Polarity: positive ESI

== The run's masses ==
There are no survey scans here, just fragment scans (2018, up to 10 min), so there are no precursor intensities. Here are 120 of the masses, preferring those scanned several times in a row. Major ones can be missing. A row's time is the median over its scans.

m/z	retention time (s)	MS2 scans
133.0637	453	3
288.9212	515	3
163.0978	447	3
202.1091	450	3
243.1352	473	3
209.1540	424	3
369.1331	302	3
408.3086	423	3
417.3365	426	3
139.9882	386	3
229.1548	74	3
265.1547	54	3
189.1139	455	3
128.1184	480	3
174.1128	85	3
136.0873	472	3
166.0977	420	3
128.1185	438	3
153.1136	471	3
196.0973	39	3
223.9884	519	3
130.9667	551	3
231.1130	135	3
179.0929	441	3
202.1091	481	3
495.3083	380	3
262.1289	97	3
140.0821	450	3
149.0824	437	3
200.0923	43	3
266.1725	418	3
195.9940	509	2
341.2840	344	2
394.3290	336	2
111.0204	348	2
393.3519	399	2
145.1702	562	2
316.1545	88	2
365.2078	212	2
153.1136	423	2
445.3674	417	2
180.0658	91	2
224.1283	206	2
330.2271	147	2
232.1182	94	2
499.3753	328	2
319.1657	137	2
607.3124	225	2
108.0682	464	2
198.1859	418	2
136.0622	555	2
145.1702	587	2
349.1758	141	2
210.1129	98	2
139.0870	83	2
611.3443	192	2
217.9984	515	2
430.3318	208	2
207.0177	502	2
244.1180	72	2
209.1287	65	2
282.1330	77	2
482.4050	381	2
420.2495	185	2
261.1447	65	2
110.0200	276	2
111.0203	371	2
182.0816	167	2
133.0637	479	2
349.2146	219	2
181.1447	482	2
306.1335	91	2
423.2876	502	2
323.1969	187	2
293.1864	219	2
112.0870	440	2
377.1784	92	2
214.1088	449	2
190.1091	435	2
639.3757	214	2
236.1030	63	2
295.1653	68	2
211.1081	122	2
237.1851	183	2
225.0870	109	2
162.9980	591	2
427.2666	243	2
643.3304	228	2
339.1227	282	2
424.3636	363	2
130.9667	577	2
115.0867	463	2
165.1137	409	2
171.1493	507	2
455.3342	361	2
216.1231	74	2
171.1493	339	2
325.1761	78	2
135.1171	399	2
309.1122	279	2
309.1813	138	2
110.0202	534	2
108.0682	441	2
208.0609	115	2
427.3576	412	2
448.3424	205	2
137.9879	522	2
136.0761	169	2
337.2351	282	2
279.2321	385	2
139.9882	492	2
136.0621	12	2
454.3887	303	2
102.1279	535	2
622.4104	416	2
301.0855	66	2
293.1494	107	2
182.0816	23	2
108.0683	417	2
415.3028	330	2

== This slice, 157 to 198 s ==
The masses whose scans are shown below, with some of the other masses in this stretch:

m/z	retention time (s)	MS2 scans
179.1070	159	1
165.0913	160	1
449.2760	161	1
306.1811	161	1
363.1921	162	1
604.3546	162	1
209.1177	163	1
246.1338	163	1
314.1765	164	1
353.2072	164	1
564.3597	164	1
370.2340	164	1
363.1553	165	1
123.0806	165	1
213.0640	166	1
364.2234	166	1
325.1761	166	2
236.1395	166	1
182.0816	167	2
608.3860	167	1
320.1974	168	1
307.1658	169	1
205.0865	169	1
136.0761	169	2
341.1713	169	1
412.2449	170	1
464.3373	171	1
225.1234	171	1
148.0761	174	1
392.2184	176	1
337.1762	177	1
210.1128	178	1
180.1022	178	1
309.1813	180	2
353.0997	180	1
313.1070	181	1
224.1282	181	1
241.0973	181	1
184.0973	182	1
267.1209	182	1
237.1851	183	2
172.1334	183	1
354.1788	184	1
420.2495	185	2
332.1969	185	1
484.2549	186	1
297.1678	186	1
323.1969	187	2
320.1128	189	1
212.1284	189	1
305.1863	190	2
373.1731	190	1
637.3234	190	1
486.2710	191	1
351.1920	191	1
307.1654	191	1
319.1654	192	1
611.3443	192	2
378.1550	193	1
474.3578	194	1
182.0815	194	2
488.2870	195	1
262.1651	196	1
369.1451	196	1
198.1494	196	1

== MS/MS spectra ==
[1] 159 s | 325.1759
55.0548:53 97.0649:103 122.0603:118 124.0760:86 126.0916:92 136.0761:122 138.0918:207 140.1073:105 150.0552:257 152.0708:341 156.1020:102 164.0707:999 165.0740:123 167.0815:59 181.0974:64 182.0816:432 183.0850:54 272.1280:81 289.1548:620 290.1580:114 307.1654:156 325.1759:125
C16H25N2O5+; most likely C16H24N2O5 as [M+H]+. No structure assigned.
Assigned peaks:
- 325.1759 = precursor
- 307.1654 = C16H23N2O4+ loss of H2O
- 289.1548 = C16H21N2O3+ loss of 2 H2O
- 272.1280 = C16H18NO3+ loss of 2 H2O + NH3
- 182.0816 = C9H12NO3+
- 181.0974 = C9H13N2O2+
- 167.0815 = C8H11N2O2+
- 164.0707 = C9H10NO2+
- 156.1020 = C8H14NO2+
- 152.0708 = C8H10NO2+
- 150.0552 = C8H8NO2+
- 140.1073 = C8H14NO+
- 138.0918 = C8H12NO+
- 136.0761 = C8H10NO+
- 126.0916 = C7H12NO+
- 124.0760 = C7H10NO+
- 122.0603 = C7H8NO+
- 97.0649 = C6H9O+
- 55.0548 = C4H7+

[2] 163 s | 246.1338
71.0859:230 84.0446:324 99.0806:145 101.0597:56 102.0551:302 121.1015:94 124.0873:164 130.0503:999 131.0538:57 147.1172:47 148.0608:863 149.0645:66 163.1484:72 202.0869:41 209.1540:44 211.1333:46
C11H20NO5+; most likely C11H19NO5 as [M+H]+. No structure assigned. Class: Carboxylic acids and derivatives.
Assigned peaks:
- 148.0608 = C5H10NO4+ loss of C6H10O
- 130.0503 = C5H8NO3+
- 121.1015 = C9H13+
- 102.0551 = C4H8NO2+
- 101.0597 = C5H9O2+
- 99.0806 = C6H11O+
- 84.0446 = C4H6NO+
- 71.0859 = C5H11+

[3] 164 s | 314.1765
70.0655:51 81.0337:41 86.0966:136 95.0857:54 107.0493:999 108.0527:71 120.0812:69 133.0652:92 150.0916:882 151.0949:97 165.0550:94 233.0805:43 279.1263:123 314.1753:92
Composition C19H24NO3+; not identified further.
Assigned peaks:
- 314.1753 = precursor
- 165.0550 = C9H9O3+
- 150.0916 = C9H12NO+
- 133.0652 = C9H9O+
- 120.0812 = C8H10N+
- 107.0493 = C7H7O+
- 95.0857 = C7H11+
- 86.0966 = C5H12N+
- 81.0337 = C5H5O+
- 70.0655 = C4H8N+

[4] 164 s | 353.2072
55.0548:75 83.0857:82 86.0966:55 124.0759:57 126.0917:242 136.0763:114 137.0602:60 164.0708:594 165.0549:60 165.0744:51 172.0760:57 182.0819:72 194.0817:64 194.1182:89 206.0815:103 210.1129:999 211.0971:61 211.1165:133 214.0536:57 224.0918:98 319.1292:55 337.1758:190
Candidate ion formulas, none certain: C18H29N2O5+, score 0.63. Assuming C18H29N2O5+: assigned product ions: 337.1758 C17H25N2O5+, 224.0918 C11H14NO4+, 211.0971 C11H15O4+, 210.1129 C11H16NO3+, 206.0815 C11H12NO3+, 194.1182 C11H16NO2+, 194.0817 C10H12NO3+, 182.0819 C9H12NO3+, 172.0760 C11H10NO+, 165.0549 C9H9O3+, 164.0708 C9H10NO2+, 137.0602 C8H9O2+, 136.0763 C8H10NO+, 126.0917 C7H12NO+, 124.0759 C7H10NO+, 86.0966 C5H12N+, 83.0857 C6H11+, 55.0548 C4H7+.

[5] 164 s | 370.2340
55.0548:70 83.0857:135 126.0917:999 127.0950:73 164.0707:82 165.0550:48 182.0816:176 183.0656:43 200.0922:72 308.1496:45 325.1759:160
Ion formula probably C18H32N3O5+. This ion alone may not settle the call.
Assigned peaks:
- 325.1759 = C16H25N2O5+ loss of C2H7N
- 200.0922 = C9H14NO4+
- 183.0656 = C9H11O4+
- 182.0816 = C9H12NO3+
- 165.0550 = C9H9O3+
- 164.0707 = C9H10NO2+
- 126.0917 = C7H12NO+
- 83.0857 = C6H11+
- 55.0548 = C4H7+

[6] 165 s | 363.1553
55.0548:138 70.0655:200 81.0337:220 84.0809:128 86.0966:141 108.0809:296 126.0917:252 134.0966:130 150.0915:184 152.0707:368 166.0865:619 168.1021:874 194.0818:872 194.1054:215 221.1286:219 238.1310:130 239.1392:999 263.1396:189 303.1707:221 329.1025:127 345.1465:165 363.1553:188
Ion formula probably C18H23N2O6+.
Assigned peaks:
- 363.1553 = precursor
- 263.1396 = C14H19N2O3+
- 239.1392 = C12H19N2O3+
- 238.1310 = C12H18N2O3+•
- 221.1286 = C12H17N2O2+
- 194.1054 = C10H14N2O2+•
- 194.0818 = C10H12NO3+
- 168.1021 = C9H14NO2+
- 166.0865 = C9H12NO2+
- 152.0707 = C8H10NO2+
- 150.0915 = C9H12NO+
- 134.0966 = C9H12N+
- 126.0917 = C7H12NO+
- 108.0809 = C7H10N+
- 86.0966 = C5H12N+
- 84.0809 = C5H10N+
- 81.0337 = C5H5O+
- 70.0655 = C4H8N+
- 55.0548 = C4H7+

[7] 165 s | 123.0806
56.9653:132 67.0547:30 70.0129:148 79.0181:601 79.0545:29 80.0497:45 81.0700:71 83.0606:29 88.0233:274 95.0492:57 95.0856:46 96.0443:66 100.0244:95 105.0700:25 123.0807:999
C8H11O+; most likely C8H10O as [M+H]+. No structure assigned.

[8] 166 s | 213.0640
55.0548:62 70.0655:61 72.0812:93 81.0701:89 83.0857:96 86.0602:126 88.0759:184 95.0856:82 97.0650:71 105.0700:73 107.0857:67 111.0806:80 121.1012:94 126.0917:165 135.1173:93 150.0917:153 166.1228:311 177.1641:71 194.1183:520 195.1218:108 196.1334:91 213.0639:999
Small ions: 105.0700 C8H9+, 97.0650 C6H9O+, 88.0759 C4H10NO+, 86.0602 C4H8NO+, 81.0701 C6H9+, 72.0812 C4H10N+, 70.0655 C4H8N+, 55.0548 C4H7+.

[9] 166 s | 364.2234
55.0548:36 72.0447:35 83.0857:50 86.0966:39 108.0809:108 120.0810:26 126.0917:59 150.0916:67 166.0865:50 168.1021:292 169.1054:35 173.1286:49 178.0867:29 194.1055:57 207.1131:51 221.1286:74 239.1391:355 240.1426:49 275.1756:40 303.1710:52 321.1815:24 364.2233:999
C19H30N3O4+; most likely C19H29N3O4 as [M+H]+. No structure assigned. A better scan would help confirm this.
Assigned peaks:
- 364.2233 = precursor
- 321.1815 = C17H25N2O4+ loss of C2H5N
- 303.1710 = C17H23N2O3+ loss of C2H7NO
- 275.1756 = C16H23N2O2+ loss of C3H7NO2
- 239.1391 = C12H19N2O3+
- 221.1286 = C12H17N2O2+
- 207.1131 = C11H15N2O2+
- 194.1055 = C10H14N2O2+•
- 178.0867 = C10H12NO2+
- 173.1286 = C8H17N2O2+
- 168.1021 = C9H14NO2+
- 166.0865 = C9H12NO2+
- 150.0916 = C9H12NO+
- 126.0917 = C7H12NO+
- 120.0810 = C8H10N+
- 108.0809 = C7H10N+
- 86.0966 = C5H12N+
- 83.0857 = C6H11+
- 72.0447 = C3H6NO+
- 55.0548 = C4H7+

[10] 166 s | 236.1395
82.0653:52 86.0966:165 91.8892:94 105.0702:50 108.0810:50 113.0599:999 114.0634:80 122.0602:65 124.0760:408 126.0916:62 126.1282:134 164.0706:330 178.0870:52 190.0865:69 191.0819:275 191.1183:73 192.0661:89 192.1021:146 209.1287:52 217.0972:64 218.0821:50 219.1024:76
Ion formula probably C12H18N3O2+.
Assigned peaks:
- 209.1287 = C11H17N2O2+ loss of HCN
- 192.1021 = C11H14NO2+ loss of CH4N2
- 191.1183 = C11H15N2O+ loss of CH3NO
- 191.0819 = C10H11N2O2+ loss of C2H7N
- 190.0865 = C11H12NO2+ loss of CH6N2
- 178.0870 = C10H12NO2+ loss of C2H6N2
- 164.0706 = C9H10NO2+ loss of C3H8N2
- 126.1282 = C8H16N+
- 126.0916 = C7H12NO+
- 124.0760 = C7H10NO+
- 122.0602 = C7H8NO+
- 113.0599 = C6H9O2+
- 108.0810 = C7H10N+
- 105.0702 = C8H9+
- 86.0966 = C5H12N+
- 82.0653 = C5H8N+

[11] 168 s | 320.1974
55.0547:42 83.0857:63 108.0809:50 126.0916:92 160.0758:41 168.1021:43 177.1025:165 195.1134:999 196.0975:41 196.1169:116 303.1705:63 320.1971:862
Formula C17H25N3O3 ([M+H]+), rings plus double bonds: 7. No structure assigned.
Assigned peaks:
- 320.1971 = precursor
- 303.1705 = C17H23N2O3+ loss of NH3
- 196.0975 = C10H14NO3+
- 195.1134 = C10H15N2O2+
- 177.1025 = C10H13N2O+
- 168.1021 = C9H14NO2+
- 160.0758 = C10H10NO+
- 126.0916 = C7H12NO+
- 108.0809 = C7H10N+
- 83.0857 = C6H11+
- 55.0547 = C4H7+

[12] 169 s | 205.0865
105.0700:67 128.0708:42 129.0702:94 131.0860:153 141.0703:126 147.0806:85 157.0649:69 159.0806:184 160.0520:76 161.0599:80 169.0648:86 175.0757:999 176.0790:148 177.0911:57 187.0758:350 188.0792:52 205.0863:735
Composition C12H13O3+; not identified further.
Assigned peaks:
- 205.0863 = precursor
- 187.0758 = C12H11O2+ loss of H2O
- 177.0911 = C11H13O2+ loss of CO
- 175.0757 = C11H11O2+ loss of CH2O
- 169.0648 = C12H9O+ loss of 2 H2O
- 161.0599 = C10H9O2+ loss of C2H4O
- 159.0806 = C11H11O+ loss of CH2O2
- 157.0649 = C11H9O+ loss of CH4O2
- 147.0806 = C10H11O+ loss of C2H2O2
- 141.0703 = C11H9+ loss of CH2O2 + H2O
- 131.0860 = C10H11+ loss of C2H2O3
- 129.0702 = C10H9+ loss of C2H4O3
- 105.0700 = C8H9+

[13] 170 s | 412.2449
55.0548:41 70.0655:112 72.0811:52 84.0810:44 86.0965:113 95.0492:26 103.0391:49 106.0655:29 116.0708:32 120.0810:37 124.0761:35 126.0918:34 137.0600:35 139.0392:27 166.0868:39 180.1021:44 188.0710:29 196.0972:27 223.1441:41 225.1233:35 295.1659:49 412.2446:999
Candidate ion formulas, none certain: C20H34N3O6+, score 0.38. Small ions: 166.0868 C9H12NO2+, 139.0392 C7H7O3+, 137.0600 C8H9O2+, 126.0918 C7H12NO+, 124.0761 C7H10NO+, 120.0810 C8H10N+, 116.0708 C5H10NO2+, 106.0655 C7H8N+, 103.0391 C4H7O3+, 95.0492 C6H7O+, 86.0965 C5H12N+, 84.0810 C5H10N+, 72.0811 C4H10N+, 70.0655 C4H8N+, 55.0548 C4H7+. Often a marker: 120.0810 (phenylalanine immonium), 86.0965 (leucine or isoleucine immonium), 84.0810 (lysine or pipecolate immonium); isomers are possible.

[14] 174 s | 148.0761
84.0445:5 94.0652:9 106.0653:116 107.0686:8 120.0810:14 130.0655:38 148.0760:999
Composition C9H10NO+; not identified further.
Assigned peaks:
- 148.0760 = precursor
- 130.0655 = C9H8N+ loss of H2O
- 120.0810 = C8H10N+ loss of CO
- 106.0653 = C7H8N+ loss of C2H2O
- 94.0652 = C6H8N+ loss of C3H2O
- 84.0445 = C4H6NO+ loss of C5H4

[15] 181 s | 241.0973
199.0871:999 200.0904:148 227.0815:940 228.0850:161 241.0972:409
C14H13N2O2+; most likely C14H12N2O2 as [M+H]+. No structure assigned.
Assigned peaks:
- 241.0972 = precursor
- 227.0815 = C13H11N2O2+ loss of CH2
- 199.0871 = C12H11N2O+ loss of C2H2O
Possible structures for C14H12N2O2 [M+H]+ (probability):
- COC(=O)c1cc2c([nH]c3ccccc32)c(C)n1, p=16%
- other, p=84%

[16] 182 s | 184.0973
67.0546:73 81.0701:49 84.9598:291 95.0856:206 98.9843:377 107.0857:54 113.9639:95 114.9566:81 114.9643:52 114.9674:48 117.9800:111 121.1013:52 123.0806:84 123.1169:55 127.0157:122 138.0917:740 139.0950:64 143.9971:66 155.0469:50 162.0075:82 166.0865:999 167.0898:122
C9H14NO3+; most likely C9H13NO3 as [M+H]+. No structure assigned. A better scan would help confirm this.
Assigned peaks:
- 166.0865 = C9H12NO2+ loss of H2O
- 138.0917 = C8H12NO+ loss of CH2O2
- 123.0806 = C8H11O+ loss of CH3NO2
- 107.0857 = C8H11+ loss of CH3NO3
- 95.0856 = C7H11+ loss of C2H3NO3
- 81.0701 = C6H9+
- 67.0546 = C5H7+

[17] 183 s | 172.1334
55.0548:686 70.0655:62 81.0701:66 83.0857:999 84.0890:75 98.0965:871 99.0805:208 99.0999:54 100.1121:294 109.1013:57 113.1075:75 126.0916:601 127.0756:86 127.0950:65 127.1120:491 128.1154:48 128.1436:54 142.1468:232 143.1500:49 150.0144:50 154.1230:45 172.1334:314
C9H18NO2+; most likely C9H17NO2 as [M+H]+. No structure assigned.
Assigned peaks:
- 172.1334 = precursor
- 154.1230 = C9H16NO+ loss of H2O
- 128.1436 = C8H18N+ loss of CO2
- 127.1120 = C8H15O+ loss of CH3NO
- 127.0756 = C7H11O2+ loss of C2H7N
- 126.0916 = C7H12NO+ loss of C2H6O
- 109.1013 = C8H13+ loss of CH5NO2
- 100.1121 = C6H14N+ loss of C3H4O2
- 99.0805 = C6H11O+ loss of C3H7NO
- 98.0965 = C6H12N+ loss of C3H6O2
- 83.0857 = C6H11+ loss of C3H7NO2
- 81.0701 = C6H9+ loss of C3H9NO2
- 70.0655 = C4H8N+
- 55.0548 = C4H7+

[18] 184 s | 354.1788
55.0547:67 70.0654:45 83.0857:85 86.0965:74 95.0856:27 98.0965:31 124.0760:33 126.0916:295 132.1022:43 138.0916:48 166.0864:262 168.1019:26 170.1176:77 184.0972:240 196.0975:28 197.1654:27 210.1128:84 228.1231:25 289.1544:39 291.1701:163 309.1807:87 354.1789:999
C18H25N3NaO3+; most likely C18H25N3O3 as [M+Na]+. No structure assigned. Class: Carboxylic acids and derivatives. This ion alone may not settle the call.
Assigned peaks:
- 354.1789 = precursor
- 309.1807 = C17H24N3NaO+•
- 291.1701 = C16H23N2O3+ loss of C2H2NNa
- 289.1544 = C16H21N2O3+ loss of C2H4NNa
- 210.1128 = C11H16NO3+
- 197.1654 = C11H21N2O+
- 196.0975 = C10H14NO3+
- 184.0972 = C9H14NO3+
- 170.1176 = C9H16NO2+
- 168.1019 = C9H14NO2+
- 166.0864 = C9H12NO2+
- 138.0916 = C8H12NO+
- 132.1022 = C6H14NO2+
- 126.0916 = C7H12NO+
- 124.0760 = C7H10NO+
- 98.0965 = C6H12N+
- 95.0856 = C7H11+
- 86.0965 = C5H12N+
- 83.0857 = C6H11+
- 70.0654 = C4H8N+
- 55.0547 = C4H7+

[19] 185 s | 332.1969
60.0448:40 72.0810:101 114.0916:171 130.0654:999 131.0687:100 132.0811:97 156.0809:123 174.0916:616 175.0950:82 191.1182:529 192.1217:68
Appears at about the same time as scan 18, and together they fit one molecule, C18H25N3O3, as [M+Na]+ there and [M+H]+ here. The ion is then C18H26N3O3+.
Assigned peaks:
- 191.1182 = C11H15N2O+
- 174.0916 = C11H12NO+
- 156.0809 = C11H10N+
- 132.0811 = C9H10N+
- 130.0654 = C9H8N+
- 114.0916 = C6H12NO+
- 72.0810 = C4H10N+
- 60.0448 = C2H6NO+
Possible structures for C18H25N3O3 [M+H]+ (probability):
- CC(=O)NC(C(=O)NC(CO)Cc1c[nH]c2ccccc12)C(C)C (in silico), p=19%
- other, p=81%

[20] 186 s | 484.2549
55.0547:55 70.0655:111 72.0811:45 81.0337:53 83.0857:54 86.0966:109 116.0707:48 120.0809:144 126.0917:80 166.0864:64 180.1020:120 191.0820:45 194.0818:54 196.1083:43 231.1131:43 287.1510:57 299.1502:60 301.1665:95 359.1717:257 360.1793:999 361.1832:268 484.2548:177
Small ions: 126.0917 C7H12NO+, 120.0809 C8H10N+, 86.0966 C5H12N+, 83.0857 C6H11+, 81.0337 C5H5O+, 70.0655 C4H8N+, 55.0547 C4H7+.

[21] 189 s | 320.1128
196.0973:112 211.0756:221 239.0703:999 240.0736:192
C16H18NO6+; most likely C16H14O6 as [M+NH4]+. No structure assigned.
Assigned peaks:
- 239.0703 = C15H11O3+
- 211.0756 = C14H11O2+
- 196.0973 = C10H14NO3+

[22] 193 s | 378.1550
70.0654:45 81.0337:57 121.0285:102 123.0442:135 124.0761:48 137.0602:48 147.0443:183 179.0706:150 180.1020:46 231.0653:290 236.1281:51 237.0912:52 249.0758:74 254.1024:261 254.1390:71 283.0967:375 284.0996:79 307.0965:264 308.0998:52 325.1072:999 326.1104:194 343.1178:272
Composition C19H24NO7+; not identified further.
Assigned peaks:
- 343.1178 = C19H19O6+ loss of H2O + NH3
- 325.1072 = C19H17O5+ loss of 2 H2O + NH3
- 307.0965 = C19H15O4+
- 283.0967 = C17H15O4+
- 254.1390 = C13H20NO4+
- 254.1024 = C12H16NO5+
- 249.0758 = C13H13O5+
- 237.0912 = C16H13O2+
- 236.1281 = C13H18NO3+
- 231.0653 = C13H11O4+
- 180.1020 = C10H14NO2+
- 179.0706 = C10H11O3+
- 147.0443 = C9H7O2+
- 137.0602 = C8H9O2+
- 123.0442 = C7H7O2+
- 121.0285 = C7H5O2+
- 81.0337 = C5H5O+

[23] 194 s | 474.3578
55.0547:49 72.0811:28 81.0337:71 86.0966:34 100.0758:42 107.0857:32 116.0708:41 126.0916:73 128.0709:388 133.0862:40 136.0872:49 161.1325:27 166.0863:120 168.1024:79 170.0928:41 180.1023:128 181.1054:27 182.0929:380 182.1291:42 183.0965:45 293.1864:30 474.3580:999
Ion formula probably C29H48NO4+. This ion alone may not settle the call.
Assigned peaks:
- 474.3580 = precursor
- 180.1023 = C10H14NO2+
- 168.1024 = C9H14NO2+
- 166.0863 = C9H12NO2+
- 161.1325 = C12H17+
- 128.0709 = C6H10NO2+
- 126.0916 = C7H12NO+
- 116.0708 = C5H10NO2+
- 107.0857 = C8H11+
- 100.0758 = C5H10NO+
- 86.0966 = C5H12N+
- 81.0337 = C5H5O+
- 72.0811 = C4H10N+
- 55.0547 = C4H7+

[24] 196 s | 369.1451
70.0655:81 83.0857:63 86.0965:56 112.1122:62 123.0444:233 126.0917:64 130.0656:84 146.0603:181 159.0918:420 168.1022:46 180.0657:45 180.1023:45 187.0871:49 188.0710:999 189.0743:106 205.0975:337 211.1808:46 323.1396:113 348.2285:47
C20H21N2O5+; most likely C20H20N2O5 as [M+H]+. No structure assigned.
Assigned peaks:
- 323.1396 = C19H19N2O3+ loss of CH2O2
- 205.0975 = C11H13N2O2+
- 188.0710 = C11H10NO2+
- 187.0871 = C11H11N2O+
- 180.1023 = C10H14NO2+
- 180.0657 = C9H10NO3+
- 168.1022 = C9H14NO2+
- 159.0918 = C10H11N2+
- 146.0603 = C9H8NO+
- 130.0656 = C9H8N+
- 126.0917 = C7H12NO+
- 123.0444 = C7H7O2+
- 112.1122 = C7H14N+
- 86.0965 = C5H12N+
- 83.0857 = C6H11+
- 70.0655 = C4H8N+
Possible structures for C20H20N2O5 [M+H]+ (probability):
- O=C(CCc1ccc(O)c(O)c1)NC(Cc1c[nH]c2ccccc12)C(=O)O (in silico), p=20%
- other, p=80%

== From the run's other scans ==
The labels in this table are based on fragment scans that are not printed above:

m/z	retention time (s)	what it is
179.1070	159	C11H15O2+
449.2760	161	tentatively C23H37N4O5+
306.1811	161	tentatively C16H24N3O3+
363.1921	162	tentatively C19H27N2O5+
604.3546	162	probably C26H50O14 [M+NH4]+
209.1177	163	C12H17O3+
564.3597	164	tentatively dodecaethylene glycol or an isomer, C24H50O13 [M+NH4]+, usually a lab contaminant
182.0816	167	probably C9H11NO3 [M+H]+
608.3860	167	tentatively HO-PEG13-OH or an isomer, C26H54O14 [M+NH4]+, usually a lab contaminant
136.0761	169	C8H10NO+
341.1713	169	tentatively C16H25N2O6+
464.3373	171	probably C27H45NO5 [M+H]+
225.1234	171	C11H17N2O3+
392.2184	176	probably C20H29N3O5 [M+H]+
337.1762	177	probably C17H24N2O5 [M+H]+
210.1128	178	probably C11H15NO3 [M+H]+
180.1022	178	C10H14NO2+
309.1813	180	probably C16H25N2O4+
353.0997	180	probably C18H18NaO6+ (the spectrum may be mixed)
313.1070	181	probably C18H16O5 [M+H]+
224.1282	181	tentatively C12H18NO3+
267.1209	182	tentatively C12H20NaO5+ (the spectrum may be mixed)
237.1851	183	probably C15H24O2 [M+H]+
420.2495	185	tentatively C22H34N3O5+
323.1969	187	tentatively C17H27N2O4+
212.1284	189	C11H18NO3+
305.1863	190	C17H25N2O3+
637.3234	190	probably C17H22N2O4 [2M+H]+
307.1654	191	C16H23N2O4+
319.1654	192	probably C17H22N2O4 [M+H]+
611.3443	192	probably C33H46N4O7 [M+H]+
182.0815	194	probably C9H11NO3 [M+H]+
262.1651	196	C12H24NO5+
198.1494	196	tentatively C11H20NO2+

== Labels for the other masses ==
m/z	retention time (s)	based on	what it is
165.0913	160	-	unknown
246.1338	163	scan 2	probably C11H19NO5 [M+H]+
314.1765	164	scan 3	C19H24NO3+
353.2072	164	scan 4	unknown
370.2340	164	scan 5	tentatively C18H32N3O5+
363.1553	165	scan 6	tentatively C18H23N2O6+
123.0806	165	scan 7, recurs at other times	probably C8H10O [M+H]+ (perhaps background, or a peak's tail)
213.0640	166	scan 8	unknown
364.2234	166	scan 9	probably C19H29N3O4 [M+H]+
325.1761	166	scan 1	probably C16H24N2O5 [M+H]+
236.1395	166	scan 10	tentatively C12H18N3O2+
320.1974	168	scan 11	probably C17H25N3O3 [M+H]+
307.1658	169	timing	probably [M+H-H2O]+ of the molecule that gives 325.1761 (C16H24N2O5)
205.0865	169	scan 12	C12H13O3+
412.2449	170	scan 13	unknown
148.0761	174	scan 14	C9H10NO+
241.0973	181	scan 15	probably C14H12N2O2 [M+H]+
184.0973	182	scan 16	probably C9H13NO3 [M+H]+
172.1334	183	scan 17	probably C9H17NO2 [M+H]+
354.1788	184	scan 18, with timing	probably [M+Na]+ of the molecule that gives 332.1969 (C18H25N3O3)
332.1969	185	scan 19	probably C18H25N3O3 [M+H]+
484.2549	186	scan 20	unknown
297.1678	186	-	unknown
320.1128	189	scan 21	probably C16H14O6 [M+NH4]+
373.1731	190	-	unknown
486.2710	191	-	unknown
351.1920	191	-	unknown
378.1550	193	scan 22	C19H24NO7+
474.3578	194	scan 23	tentatively C29H48NO4+
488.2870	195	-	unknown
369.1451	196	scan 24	probably C20H20N2O5 [M+H]+

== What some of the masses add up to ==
- At 166 s, 2 masses probably come from one molecule, C16H24N2O5: 325.1761 [M+H]+ and 307.1658 [M+H-H2O]+.
- At 185 s, 2 masses probably come from one molecule, C18H25N3O3: 332.1969 [M+H]+ and 354.1788 [M+Na]+.